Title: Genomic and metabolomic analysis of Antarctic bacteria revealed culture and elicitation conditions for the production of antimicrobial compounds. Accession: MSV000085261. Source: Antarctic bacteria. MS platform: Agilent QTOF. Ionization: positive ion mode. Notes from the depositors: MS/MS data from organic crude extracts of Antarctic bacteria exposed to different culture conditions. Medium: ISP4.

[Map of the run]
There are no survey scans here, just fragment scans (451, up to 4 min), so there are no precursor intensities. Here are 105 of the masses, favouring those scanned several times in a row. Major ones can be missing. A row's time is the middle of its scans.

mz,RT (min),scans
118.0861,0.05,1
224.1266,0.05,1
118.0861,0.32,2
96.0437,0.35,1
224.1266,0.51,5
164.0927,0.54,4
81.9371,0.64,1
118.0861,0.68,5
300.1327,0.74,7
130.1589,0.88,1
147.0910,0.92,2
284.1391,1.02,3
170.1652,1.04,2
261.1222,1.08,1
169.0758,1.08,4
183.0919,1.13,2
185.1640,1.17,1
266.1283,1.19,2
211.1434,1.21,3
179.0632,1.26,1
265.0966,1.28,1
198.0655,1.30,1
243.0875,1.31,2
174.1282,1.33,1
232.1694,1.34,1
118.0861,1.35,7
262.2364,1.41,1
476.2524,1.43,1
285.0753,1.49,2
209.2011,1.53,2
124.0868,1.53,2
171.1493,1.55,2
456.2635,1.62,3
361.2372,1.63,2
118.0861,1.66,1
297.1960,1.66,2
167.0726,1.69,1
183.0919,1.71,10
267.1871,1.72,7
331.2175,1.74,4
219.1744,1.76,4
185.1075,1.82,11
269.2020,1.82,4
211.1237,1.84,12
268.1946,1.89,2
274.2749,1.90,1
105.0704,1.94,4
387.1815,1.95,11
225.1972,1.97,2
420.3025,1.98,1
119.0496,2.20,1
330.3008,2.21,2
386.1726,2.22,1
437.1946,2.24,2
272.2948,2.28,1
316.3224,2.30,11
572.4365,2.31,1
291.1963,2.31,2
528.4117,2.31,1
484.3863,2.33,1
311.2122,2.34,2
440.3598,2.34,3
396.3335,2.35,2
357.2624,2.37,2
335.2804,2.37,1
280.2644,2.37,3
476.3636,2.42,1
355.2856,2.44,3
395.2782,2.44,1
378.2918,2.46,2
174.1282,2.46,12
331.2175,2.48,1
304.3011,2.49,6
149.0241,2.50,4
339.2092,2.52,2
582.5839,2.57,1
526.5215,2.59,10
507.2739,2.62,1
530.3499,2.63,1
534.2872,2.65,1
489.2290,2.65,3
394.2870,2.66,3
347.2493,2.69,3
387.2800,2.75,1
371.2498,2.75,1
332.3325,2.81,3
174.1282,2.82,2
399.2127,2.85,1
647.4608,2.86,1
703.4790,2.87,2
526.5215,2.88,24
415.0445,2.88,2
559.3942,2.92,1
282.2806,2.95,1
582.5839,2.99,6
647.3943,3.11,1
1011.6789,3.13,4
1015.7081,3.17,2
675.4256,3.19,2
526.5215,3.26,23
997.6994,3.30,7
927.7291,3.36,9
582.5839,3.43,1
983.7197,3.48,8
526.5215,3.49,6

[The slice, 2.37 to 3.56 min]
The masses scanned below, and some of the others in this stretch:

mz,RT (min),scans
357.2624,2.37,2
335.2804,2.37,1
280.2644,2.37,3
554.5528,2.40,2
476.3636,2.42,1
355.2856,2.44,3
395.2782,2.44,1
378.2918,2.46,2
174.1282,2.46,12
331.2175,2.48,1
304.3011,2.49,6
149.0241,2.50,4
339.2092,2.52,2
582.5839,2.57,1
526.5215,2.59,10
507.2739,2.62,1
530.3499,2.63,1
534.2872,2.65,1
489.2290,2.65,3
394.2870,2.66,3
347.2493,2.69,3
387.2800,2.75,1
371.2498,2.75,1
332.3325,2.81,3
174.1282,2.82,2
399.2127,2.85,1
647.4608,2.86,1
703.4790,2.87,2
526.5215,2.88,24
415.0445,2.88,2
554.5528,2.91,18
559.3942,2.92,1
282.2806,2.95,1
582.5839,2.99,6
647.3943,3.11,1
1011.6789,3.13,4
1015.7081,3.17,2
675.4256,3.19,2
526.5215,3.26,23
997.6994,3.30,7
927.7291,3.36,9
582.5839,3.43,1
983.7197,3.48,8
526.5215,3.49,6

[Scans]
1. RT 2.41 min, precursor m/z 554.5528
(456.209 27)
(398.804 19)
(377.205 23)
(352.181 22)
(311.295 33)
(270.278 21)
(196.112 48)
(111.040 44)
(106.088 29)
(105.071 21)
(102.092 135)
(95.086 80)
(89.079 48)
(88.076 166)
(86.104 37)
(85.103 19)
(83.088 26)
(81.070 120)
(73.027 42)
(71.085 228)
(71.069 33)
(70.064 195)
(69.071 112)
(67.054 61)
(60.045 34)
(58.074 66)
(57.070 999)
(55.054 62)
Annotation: Likely formula C35H68O3 ([M+NH4]+, ion C35H72NO3+).
Assigned peaks:
95.086: C7H11+
81.070: C6H9+
73.027: C3H5O2+
71.085: C5H11+
69.071: C5H9+
67.054: C5H7+
57.070: C4H9+
55.054: C4H7+

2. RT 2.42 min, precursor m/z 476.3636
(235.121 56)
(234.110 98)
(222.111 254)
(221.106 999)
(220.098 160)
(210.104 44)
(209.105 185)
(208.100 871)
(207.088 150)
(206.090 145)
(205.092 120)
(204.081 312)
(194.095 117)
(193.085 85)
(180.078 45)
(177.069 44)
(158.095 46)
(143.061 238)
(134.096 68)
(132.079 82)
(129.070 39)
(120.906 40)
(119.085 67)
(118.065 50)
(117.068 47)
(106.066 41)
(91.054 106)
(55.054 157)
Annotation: Small ions: 118.065 C8H8N+, 55.054 C4H7+.

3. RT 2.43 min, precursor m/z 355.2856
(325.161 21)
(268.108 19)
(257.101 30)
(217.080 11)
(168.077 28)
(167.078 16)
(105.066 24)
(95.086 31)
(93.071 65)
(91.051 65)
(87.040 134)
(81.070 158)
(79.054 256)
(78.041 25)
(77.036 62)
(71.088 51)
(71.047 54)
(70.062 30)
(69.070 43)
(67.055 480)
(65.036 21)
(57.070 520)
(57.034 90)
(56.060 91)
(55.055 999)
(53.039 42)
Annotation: Likely formula C21H38O4 ([M+H]+, ion C21H39O4+).
Assigned peaks:
93.071: C7H9+
81.070: C6H9+
79.054: C6H7+
69.070: C5H9+
67.055: C5H7+
57.070: C4H9+
57.034: C3H5O+
55.055: C4H7+
53.039: C4H5+

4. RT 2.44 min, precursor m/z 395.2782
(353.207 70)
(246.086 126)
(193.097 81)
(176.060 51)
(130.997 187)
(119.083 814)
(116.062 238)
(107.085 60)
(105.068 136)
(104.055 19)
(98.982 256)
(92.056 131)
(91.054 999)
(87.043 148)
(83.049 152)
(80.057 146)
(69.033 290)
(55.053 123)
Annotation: Likely formula C23H38O5 ([M+H]+, ion C23H39O5+). A better scan would help confirm this.
Candidates for C23H38O5 [M+H]+, with the chance of each:
Gemeprost, CCCCC(C)(C)C(O)C=CC1C(O)CC(=O)C1CCCCC=CC(=O)OC 18%
other 82%
Assigned peaks:
130.997: C4H3O5+
107.085: C8H11+
105.068: C8H9+
91.054: C7H7+
87.043: C4H7O2+
83.049: C5H7O+
69.033: C4H5O+
55.053: C4H7+

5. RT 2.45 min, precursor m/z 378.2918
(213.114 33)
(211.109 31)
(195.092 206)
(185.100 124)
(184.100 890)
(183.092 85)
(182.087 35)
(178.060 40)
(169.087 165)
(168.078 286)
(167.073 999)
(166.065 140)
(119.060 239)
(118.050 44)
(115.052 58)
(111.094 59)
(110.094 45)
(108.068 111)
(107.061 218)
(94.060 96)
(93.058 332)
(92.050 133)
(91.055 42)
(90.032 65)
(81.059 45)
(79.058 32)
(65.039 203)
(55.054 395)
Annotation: Small ions: 65.039 C5H5+, 55.054 C4H7+.

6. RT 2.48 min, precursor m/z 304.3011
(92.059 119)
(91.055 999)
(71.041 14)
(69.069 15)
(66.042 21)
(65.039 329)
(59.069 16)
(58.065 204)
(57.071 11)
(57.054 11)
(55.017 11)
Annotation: [M]+ of C21H38N; probably Benzododecinium, CCCCCCCCCCCC[N+](C)(C)Cc1ccccc1 or a near isomer. Likely class: Benzene and substituted derivatives. A better scan would help confirm this.
Assigned peaks:
91.055: C7H7+
65.039: C5H5+
58.065: C3H8N+

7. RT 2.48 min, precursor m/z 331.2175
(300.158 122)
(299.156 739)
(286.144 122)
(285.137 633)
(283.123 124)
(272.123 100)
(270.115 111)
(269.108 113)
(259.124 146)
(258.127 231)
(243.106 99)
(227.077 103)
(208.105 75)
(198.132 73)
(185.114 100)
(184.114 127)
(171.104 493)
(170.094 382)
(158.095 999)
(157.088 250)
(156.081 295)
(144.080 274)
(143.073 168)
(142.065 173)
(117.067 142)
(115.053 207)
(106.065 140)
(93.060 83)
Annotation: Tentatively CN1C(=CC2=[N+](C)c3ccccc3C2(C)C)C(C)(C)c2ccccc21 (C23H27N2, [M]+).
Candidates for C23H27N2 [M]+, with the chance of each:
CN1C(=CC2=[N+](C)c3ccccc3C2(C)C)C(C)(C)c2ccccc21 59%
other 41%
Assigned peaks:
259.124: C18H15N2+ loss of C5H12
258.127: C19H16N+ loss of C4H11N
170.094: C12H12N+
158.095: C11H12N+
156.081: C11H10N+
144.080: C10H10N+
142.065: C10H8N+
115.053: C9H7+
106.065: C7H8N+

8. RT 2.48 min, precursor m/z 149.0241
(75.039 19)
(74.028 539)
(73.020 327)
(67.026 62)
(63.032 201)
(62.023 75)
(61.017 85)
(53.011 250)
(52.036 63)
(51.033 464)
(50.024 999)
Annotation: Ion formula probably C8H5O3+. Much of the strong signal is not assigned to this ion.

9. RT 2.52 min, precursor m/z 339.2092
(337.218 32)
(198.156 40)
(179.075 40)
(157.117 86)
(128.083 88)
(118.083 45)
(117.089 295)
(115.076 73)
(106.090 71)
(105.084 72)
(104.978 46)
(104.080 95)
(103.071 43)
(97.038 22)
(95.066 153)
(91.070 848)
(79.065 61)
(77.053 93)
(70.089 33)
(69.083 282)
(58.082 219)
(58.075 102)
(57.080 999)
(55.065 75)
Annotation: Ion formula probably C21H27N2O2+. A better scan would help confirm this. Much of the strong signal is not assigned to this ion.

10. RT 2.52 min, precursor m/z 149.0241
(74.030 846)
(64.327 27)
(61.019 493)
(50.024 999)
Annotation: Ion formula probably C8H5O3+. A better scan would help confirm this. Much of the strong signal is not assigned to this ion.

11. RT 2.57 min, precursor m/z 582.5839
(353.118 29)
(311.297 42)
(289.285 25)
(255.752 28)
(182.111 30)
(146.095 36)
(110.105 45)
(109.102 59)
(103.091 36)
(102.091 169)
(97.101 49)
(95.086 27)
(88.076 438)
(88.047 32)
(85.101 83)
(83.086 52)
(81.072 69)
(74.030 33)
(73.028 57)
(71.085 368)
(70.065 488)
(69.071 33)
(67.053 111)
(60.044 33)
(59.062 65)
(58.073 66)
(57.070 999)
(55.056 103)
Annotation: Small ions: 109.102 C8H13+, 88.076 C4H10NO+, 85.101 C6H13+, 83.086 C6H11+, 73.028 C3H5O2+, 71.085 C5H11+, 70.065 C4H8N+, 59.062 C2H7N2+, 57.070 C4H9+. Possible markers: 70.065 (proline immonium). Tentative formulas, best first: C37H76NO3+, score 0.46.

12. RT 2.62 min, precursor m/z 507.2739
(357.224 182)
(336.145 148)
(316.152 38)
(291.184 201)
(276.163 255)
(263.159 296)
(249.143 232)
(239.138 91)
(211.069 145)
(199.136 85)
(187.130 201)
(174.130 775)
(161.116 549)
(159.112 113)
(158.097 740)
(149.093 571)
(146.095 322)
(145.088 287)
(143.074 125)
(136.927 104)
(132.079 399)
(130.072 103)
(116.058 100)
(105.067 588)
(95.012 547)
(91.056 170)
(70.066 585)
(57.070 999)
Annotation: Small ions: 158.097 C11H12N+, 70.066 C4H8N+, 57.070 C4H9+. Possible markers: 70.066 (proline immonium).

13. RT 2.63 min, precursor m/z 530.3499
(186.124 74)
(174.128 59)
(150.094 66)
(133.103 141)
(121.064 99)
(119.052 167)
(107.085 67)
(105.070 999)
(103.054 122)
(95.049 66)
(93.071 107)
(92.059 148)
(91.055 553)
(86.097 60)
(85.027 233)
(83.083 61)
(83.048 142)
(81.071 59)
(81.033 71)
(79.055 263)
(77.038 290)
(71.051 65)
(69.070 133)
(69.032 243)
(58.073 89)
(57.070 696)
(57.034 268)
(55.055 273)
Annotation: Tentative formulas, best first: C28H52NO6S+, score 0.55. If right, neutral C28H51NO6S, [M+H]+. If C28H52NO6S+: assigned product ions: 174.128 C12H16N+, 150.094 C6H16NOS+, 133.103 C7H17S+, 121.064 C8H9O+, 119.052 C5H11OS+, 107.085 C8H11+, 105.070 C8H9+, 103.054 C8H7+, 95.049 C6H7O+, 93.071 C7H9+, 91.055 C7H7+, 86.097 C5H12N+, 85.027 C4H5O2+, 83.048 C5H7O+, 81.071 C6H9+, 81.033 C5H5O+, 79.055 C6H7+, 77.038 C6H5+, 71.051 C4H7O+, 69.070 C5H9+, 69.032 C4H5O+, 57.070 C4H9+, 57.034 C3H5O+, 55.055 C4H7+.

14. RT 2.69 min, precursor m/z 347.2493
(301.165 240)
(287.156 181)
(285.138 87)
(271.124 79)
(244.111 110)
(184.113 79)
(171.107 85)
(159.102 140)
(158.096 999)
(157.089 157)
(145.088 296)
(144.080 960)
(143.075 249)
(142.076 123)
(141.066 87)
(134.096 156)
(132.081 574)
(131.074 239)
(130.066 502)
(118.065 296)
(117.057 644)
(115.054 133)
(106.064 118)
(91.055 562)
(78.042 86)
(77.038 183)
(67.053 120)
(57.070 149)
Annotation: Ion formula probably C24H31N2+.
Candidates for C24H30N2 [M+H]+, with the chance of each:
CC1=CC(C)(C)Nc2ccc(C3(C)CC(C)(C)Nc4ccccc43)cc21 16%
other 84%
Assigned peaks:
184.113: C13H14N+
158.096: C11H12N+
144.080: C10H10N+
134.096: C9H12N+
132.081: C9H10N+
130.066: C9H8N+
118.065: C8H8N+
115.054: C9H7+
106.064: C7H8N+
91.055: C7H7+
77.038: C6H5+
67.053: C5H7+
57.070: C4H9+

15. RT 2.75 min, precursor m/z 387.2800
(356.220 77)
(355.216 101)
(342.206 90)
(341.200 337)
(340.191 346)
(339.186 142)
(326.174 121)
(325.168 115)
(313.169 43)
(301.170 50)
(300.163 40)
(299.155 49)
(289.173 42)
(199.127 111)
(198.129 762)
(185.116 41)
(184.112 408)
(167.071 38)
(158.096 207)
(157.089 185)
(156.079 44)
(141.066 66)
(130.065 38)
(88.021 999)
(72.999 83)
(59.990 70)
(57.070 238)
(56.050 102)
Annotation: Small ions: 57.070 C4H9+, 56.050 C3H6N+.

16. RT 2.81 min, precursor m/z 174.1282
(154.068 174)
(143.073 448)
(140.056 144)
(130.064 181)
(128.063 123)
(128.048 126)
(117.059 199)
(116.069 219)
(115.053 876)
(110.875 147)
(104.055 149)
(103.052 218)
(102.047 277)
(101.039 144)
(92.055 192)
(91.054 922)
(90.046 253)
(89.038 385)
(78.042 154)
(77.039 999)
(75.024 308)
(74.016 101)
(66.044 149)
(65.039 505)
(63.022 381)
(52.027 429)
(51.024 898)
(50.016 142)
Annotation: Tentatively 2,2,4-Trimethyl-1,2-dihydroquinoline, CC1=CC(C)(C)Nc2ccccc21 (C12H15N, [M+H]+).
Candidates for C12H15N [M+H]+, with the chance of each:
2,2,4-Trimethyl-1,2-dihydroquinoline, CC1=CC(C)(C)Nc2ccccc21 55%
other 45%
Assigned peaks:
130.064: C9H8N+ loss of C3H8
115.053: C9H7+ loss of C3H9N
101.039: C8H5+ loss of C4H11N
91.054: C7H7+ loss of C5H9N
89.038: C7H5+ loss of C5H11N
77.039: C6H5+ loss of C6H11N
65.039: C5H5+
63.022: C5H3+
51.024: C4H3+

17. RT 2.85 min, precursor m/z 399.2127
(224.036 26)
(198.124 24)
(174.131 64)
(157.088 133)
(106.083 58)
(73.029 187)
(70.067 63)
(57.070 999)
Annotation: Small ions: 73.029 C3H5O2+, 57.070 C4H9+.

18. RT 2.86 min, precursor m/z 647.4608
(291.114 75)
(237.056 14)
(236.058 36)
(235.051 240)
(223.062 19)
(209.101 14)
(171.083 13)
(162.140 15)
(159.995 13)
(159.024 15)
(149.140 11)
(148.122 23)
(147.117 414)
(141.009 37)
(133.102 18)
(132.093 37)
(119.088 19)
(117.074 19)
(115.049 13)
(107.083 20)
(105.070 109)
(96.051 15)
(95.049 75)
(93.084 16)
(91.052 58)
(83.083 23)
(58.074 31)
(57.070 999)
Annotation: Tentatively Irgafos 168, CC(C)(C)c1ccc(OP(Oc2ccc(C(C)(C)C)cc2C(C)(C)C)Oc2ccc(C(C)(C)C)cc2C(C)(C)C)c(C(C)(C)C)c1 (C42H63O3P, [M+H]+). Likely class: Benzene and substituted derivatives.
Candidates for C42H63O3P [M+H]+, with the chance of each:
Irgafos 168, CC(C)(C)c1ccc(OP(Oc2ccc(C(C)(C)C)cc2C(C)(C)C)Oc2ccc(C(C)(C)C)cc2C(C)(C)C)c(C(C)(C)C)c1 53%
other 47%
Assigned peaks:
147.117: C11H15+
105.070: C8H9+
57.070: C4H9+

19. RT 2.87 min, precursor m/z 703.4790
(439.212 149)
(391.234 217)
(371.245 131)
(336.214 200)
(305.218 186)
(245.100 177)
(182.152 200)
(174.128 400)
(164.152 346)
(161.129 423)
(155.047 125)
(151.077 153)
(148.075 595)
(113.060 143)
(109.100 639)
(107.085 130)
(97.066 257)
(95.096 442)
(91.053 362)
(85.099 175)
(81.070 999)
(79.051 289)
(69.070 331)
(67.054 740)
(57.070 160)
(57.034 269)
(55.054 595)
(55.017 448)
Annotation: Small ions: 85.099 C6H13+, 81.070 C6H9+, 69.070 C5H9+, 57.070 C4H9+, 57.034 C3H5O+, 55.054 C4H7+, 55.017 C3H3O+.

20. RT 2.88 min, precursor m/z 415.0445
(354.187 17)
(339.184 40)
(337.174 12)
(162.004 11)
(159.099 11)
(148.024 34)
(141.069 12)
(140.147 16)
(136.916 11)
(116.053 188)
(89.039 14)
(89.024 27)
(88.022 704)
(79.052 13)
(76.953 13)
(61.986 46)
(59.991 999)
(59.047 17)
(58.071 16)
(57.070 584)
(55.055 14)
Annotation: Small ions: 57.070 C4H9+.

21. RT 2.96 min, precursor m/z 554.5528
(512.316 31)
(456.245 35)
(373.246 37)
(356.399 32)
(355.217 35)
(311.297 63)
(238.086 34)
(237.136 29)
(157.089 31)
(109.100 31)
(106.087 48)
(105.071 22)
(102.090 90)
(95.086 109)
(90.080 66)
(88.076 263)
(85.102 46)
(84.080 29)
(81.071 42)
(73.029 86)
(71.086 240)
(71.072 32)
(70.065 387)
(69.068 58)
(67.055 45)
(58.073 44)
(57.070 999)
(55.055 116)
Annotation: Ion formula probably C35H72NO3+.
Assigned peaks:
95.086: C7H11+
85.102: C6H13+
73.029: C3H5O2+
71.086: C5H11+
69.068: C5H9+
67.055: C5H7+
57.070: C4H9+
55.055: C4H7+

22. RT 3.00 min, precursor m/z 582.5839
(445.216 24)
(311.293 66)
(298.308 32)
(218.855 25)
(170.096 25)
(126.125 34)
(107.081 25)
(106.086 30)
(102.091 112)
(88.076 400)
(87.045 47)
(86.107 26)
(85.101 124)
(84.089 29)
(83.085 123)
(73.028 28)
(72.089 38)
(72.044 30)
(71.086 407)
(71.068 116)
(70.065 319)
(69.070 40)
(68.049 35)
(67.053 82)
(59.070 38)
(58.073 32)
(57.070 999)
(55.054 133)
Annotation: Small ions: 88.076 C4H10NO+, 85.101 C6H13+, 83.085 C6H11+, 71.086 C5H11+, 70.065 C4H8N+, 57.070 C4H9+, 55.054 C4H7+. Possible markers: 70.065 (proline immonium). Tentative formulas, best first: C37H76NO3+, score 0.32.

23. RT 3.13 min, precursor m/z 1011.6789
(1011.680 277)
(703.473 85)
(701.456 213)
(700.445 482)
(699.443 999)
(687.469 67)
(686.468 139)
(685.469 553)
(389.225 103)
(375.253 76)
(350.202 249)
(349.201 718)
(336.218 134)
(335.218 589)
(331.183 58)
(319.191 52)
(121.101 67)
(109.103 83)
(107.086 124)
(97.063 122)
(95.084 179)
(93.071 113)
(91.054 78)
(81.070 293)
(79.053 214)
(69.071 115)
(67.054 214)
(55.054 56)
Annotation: Ion formula probably C57H96NaO13+.
Assigned peaks:
1011.680: C57H96NaO13+ precursor
319.191: C19H27O4+
121.101: C9H13+
107.086: C8H11+
97.063: C4H10NaO+
95.084: C7H11+
93.071: C7H9+
91.054: C7H7+
81.070: C6H9+
79.053: C6H7+
69.071: C5H9+
67.054: C5H7+
55.054: C4H7+

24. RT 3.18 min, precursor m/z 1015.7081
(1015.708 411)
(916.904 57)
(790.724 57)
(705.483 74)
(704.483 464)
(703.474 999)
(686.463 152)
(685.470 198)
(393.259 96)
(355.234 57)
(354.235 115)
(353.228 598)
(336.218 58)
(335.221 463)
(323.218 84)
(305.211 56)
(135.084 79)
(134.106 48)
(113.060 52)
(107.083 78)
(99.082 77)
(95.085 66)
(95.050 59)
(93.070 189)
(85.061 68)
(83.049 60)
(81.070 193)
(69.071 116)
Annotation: Ion formula probably C57H100NaO13+.
Assigned peaks:
1015.708: C57H100NaO13+ precursor
305.211: C19H29O3+
113.060: C6H9O2+
95.085: C7H11+
95.050: C6H7O+
93.070: C7H9+
83.049: C5H7O+
81.070: C6H9+
69.071: C5H9+

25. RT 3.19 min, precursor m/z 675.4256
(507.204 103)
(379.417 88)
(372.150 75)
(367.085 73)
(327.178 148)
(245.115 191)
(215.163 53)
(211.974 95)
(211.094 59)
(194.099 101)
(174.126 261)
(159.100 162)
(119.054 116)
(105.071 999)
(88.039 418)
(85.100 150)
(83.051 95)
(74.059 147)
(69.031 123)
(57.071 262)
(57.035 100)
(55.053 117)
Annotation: Small ions: 88.039 C3H6NO2+, 85.100 C6H13+, 74.059 C3H8NO+, 57.071 C4H9+, 55.053 C4H7+.

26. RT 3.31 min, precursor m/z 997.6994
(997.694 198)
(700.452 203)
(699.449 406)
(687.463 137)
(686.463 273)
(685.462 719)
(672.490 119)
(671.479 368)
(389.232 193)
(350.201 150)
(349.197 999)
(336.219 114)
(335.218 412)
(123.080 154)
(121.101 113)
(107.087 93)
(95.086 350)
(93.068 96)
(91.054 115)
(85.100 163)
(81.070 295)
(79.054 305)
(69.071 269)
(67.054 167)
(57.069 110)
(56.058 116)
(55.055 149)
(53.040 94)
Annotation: Likely formula C57H98O12 ([M+Na]+, ion C57H98NaO12+). Likely class: Glycerolipids.
Assigned peaks:
997.694: C57H98NaO12+ precursor
123.080: C8H11O+
121.101: C9H13+
107.087: C8H11+
95.086: C7H11+
91.054: C7H7+
85.100: C6H13+
81.070: C6H9+
79.054: C6H7+
69.071: C5H9+
67.054: C5H7+
57.069: C4H9+
55.055: C4H7+
53.040: C4H5+

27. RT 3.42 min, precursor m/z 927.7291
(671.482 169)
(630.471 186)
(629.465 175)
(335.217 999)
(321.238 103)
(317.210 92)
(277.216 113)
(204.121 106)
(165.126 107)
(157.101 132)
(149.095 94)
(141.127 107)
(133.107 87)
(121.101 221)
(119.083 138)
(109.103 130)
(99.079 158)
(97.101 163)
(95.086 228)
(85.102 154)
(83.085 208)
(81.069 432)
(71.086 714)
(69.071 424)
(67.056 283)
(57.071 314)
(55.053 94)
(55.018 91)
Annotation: Ion formula probably C55H100NaO9+.
Assigned peaks:
671.482: C39H68NaO7+
629.465: C35H65O9+
335.217: C18H32NaO4+
157.101: C12H13+
149.095: C10H13O+
141.127: C9H17O+
121.101: C9H13+
99.079: C6H11O+
97.101: C7H13+
95.086: C7H11+
85.102: C6H13+
83.085: C6H11+
81.069: C6H9+
71.086: C5H11+
69.071: C5H9+
57.071: C4H9+
55.053: C4H7+
55.018: C3H3O+

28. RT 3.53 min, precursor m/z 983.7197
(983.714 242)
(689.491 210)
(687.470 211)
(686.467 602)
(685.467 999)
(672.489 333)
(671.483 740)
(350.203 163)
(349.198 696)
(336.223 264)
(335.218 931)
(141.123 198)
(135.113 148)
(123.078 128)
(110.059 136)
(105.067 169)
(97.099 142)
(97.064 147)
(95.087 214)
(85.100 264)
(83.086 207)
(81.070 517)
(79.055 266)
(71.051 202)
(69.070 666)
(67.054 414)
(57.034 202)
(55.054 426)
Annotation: Ion formula probably C57H100NaO11+.
Assigned peaks:
983.714: C57H100NaO11+ precursor
123.078: C6H12NaO+
97.099: C7H13+
97.064: C6H9O+
85.100: C6H13+
83.086: C6H11+
81.070: C6H9+
79.055: C6H7+
69.070: C5H9+
67.054: C5H7+
57.034: C3H5O+
55.054: C4H7+

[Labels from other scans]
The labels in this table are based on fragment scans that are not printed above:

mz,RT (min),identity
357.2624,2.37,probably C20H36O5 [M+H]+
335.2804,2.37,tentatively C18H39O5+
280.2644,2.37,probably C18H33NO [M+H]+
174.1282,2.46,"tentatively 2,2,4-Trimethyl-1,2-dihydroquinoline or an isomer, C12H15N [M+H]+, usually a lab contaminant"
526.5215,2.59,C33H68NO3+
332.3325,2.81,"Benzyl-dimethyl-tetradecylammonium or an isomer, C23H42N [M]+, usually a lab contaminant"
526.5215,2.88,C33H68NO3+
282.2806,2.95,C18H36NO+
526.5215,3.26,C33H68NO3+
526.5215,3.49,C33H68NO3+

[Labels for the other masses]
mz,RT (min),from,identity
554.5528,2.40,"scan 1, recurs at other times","probably C35H68O3 [M+NH4]+ (perhaps background, or a peak's tail)"
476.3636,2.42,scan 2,unknown
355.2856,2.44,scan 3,probably C21H38O4 [M+H]+
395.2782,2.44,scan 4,probably C23H38O5 [M+H]+
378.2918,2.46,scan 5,unknown
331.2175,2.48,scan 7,"tentatively CN1C(=CC2=[N+](C)c3ccccc3C2(C)C)C(C)(C)c2ccccc21, C23H27N2 [M]+, usually a lab contaminant"
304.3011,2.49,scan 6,"likely Benzododecinium or an isomer, C21H38N [M]+, usually a lab contaminant"
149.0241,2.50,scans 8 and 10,tentatively C8H5O3+ (the spectrum may be mixed)
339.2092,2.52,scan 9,tentatively C21H27N2O2+ (the spectrum may be mixed)
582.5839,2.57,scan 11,unknown
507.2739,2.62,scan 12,unknown
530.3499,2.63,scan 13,unknown
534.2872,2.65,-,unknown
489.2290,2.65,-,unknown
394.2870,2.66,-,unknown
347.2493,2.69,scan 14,tentatively C24H31N2+
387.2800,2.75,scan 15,unknown
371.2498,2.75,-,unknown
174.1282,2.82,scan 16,"tentatively 2,2,4-Trimethyl-1,2-dihydroquinoline, C12H15N [M+H]+, usually a lab contaminant"
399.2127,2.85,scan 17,unknown
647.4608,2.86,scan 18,"tentatively Irgafos 168, C42H63O3P [M+H]+, usually a lab contaminant"
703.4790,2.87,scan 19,unknown
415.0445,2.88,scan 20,unknown
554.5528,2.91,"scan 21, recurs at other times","tentatively C35H72NO3+ (perhaps background, or a peak's tail)"
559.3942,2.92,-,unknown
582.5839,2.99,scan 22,unknown
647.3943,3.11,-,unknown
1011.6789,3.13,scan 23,tentatively C57H96NaO13+
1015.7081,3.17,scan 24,tentatively C57H100NaO13+
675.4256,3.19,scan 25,unknown
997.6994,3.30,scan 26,probably C57H98O12 [M+Na]+
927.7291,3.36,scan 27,tentatively C55H100NaO9+
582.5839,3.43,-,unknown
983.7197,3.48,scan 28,tentatively C57H100NaO11+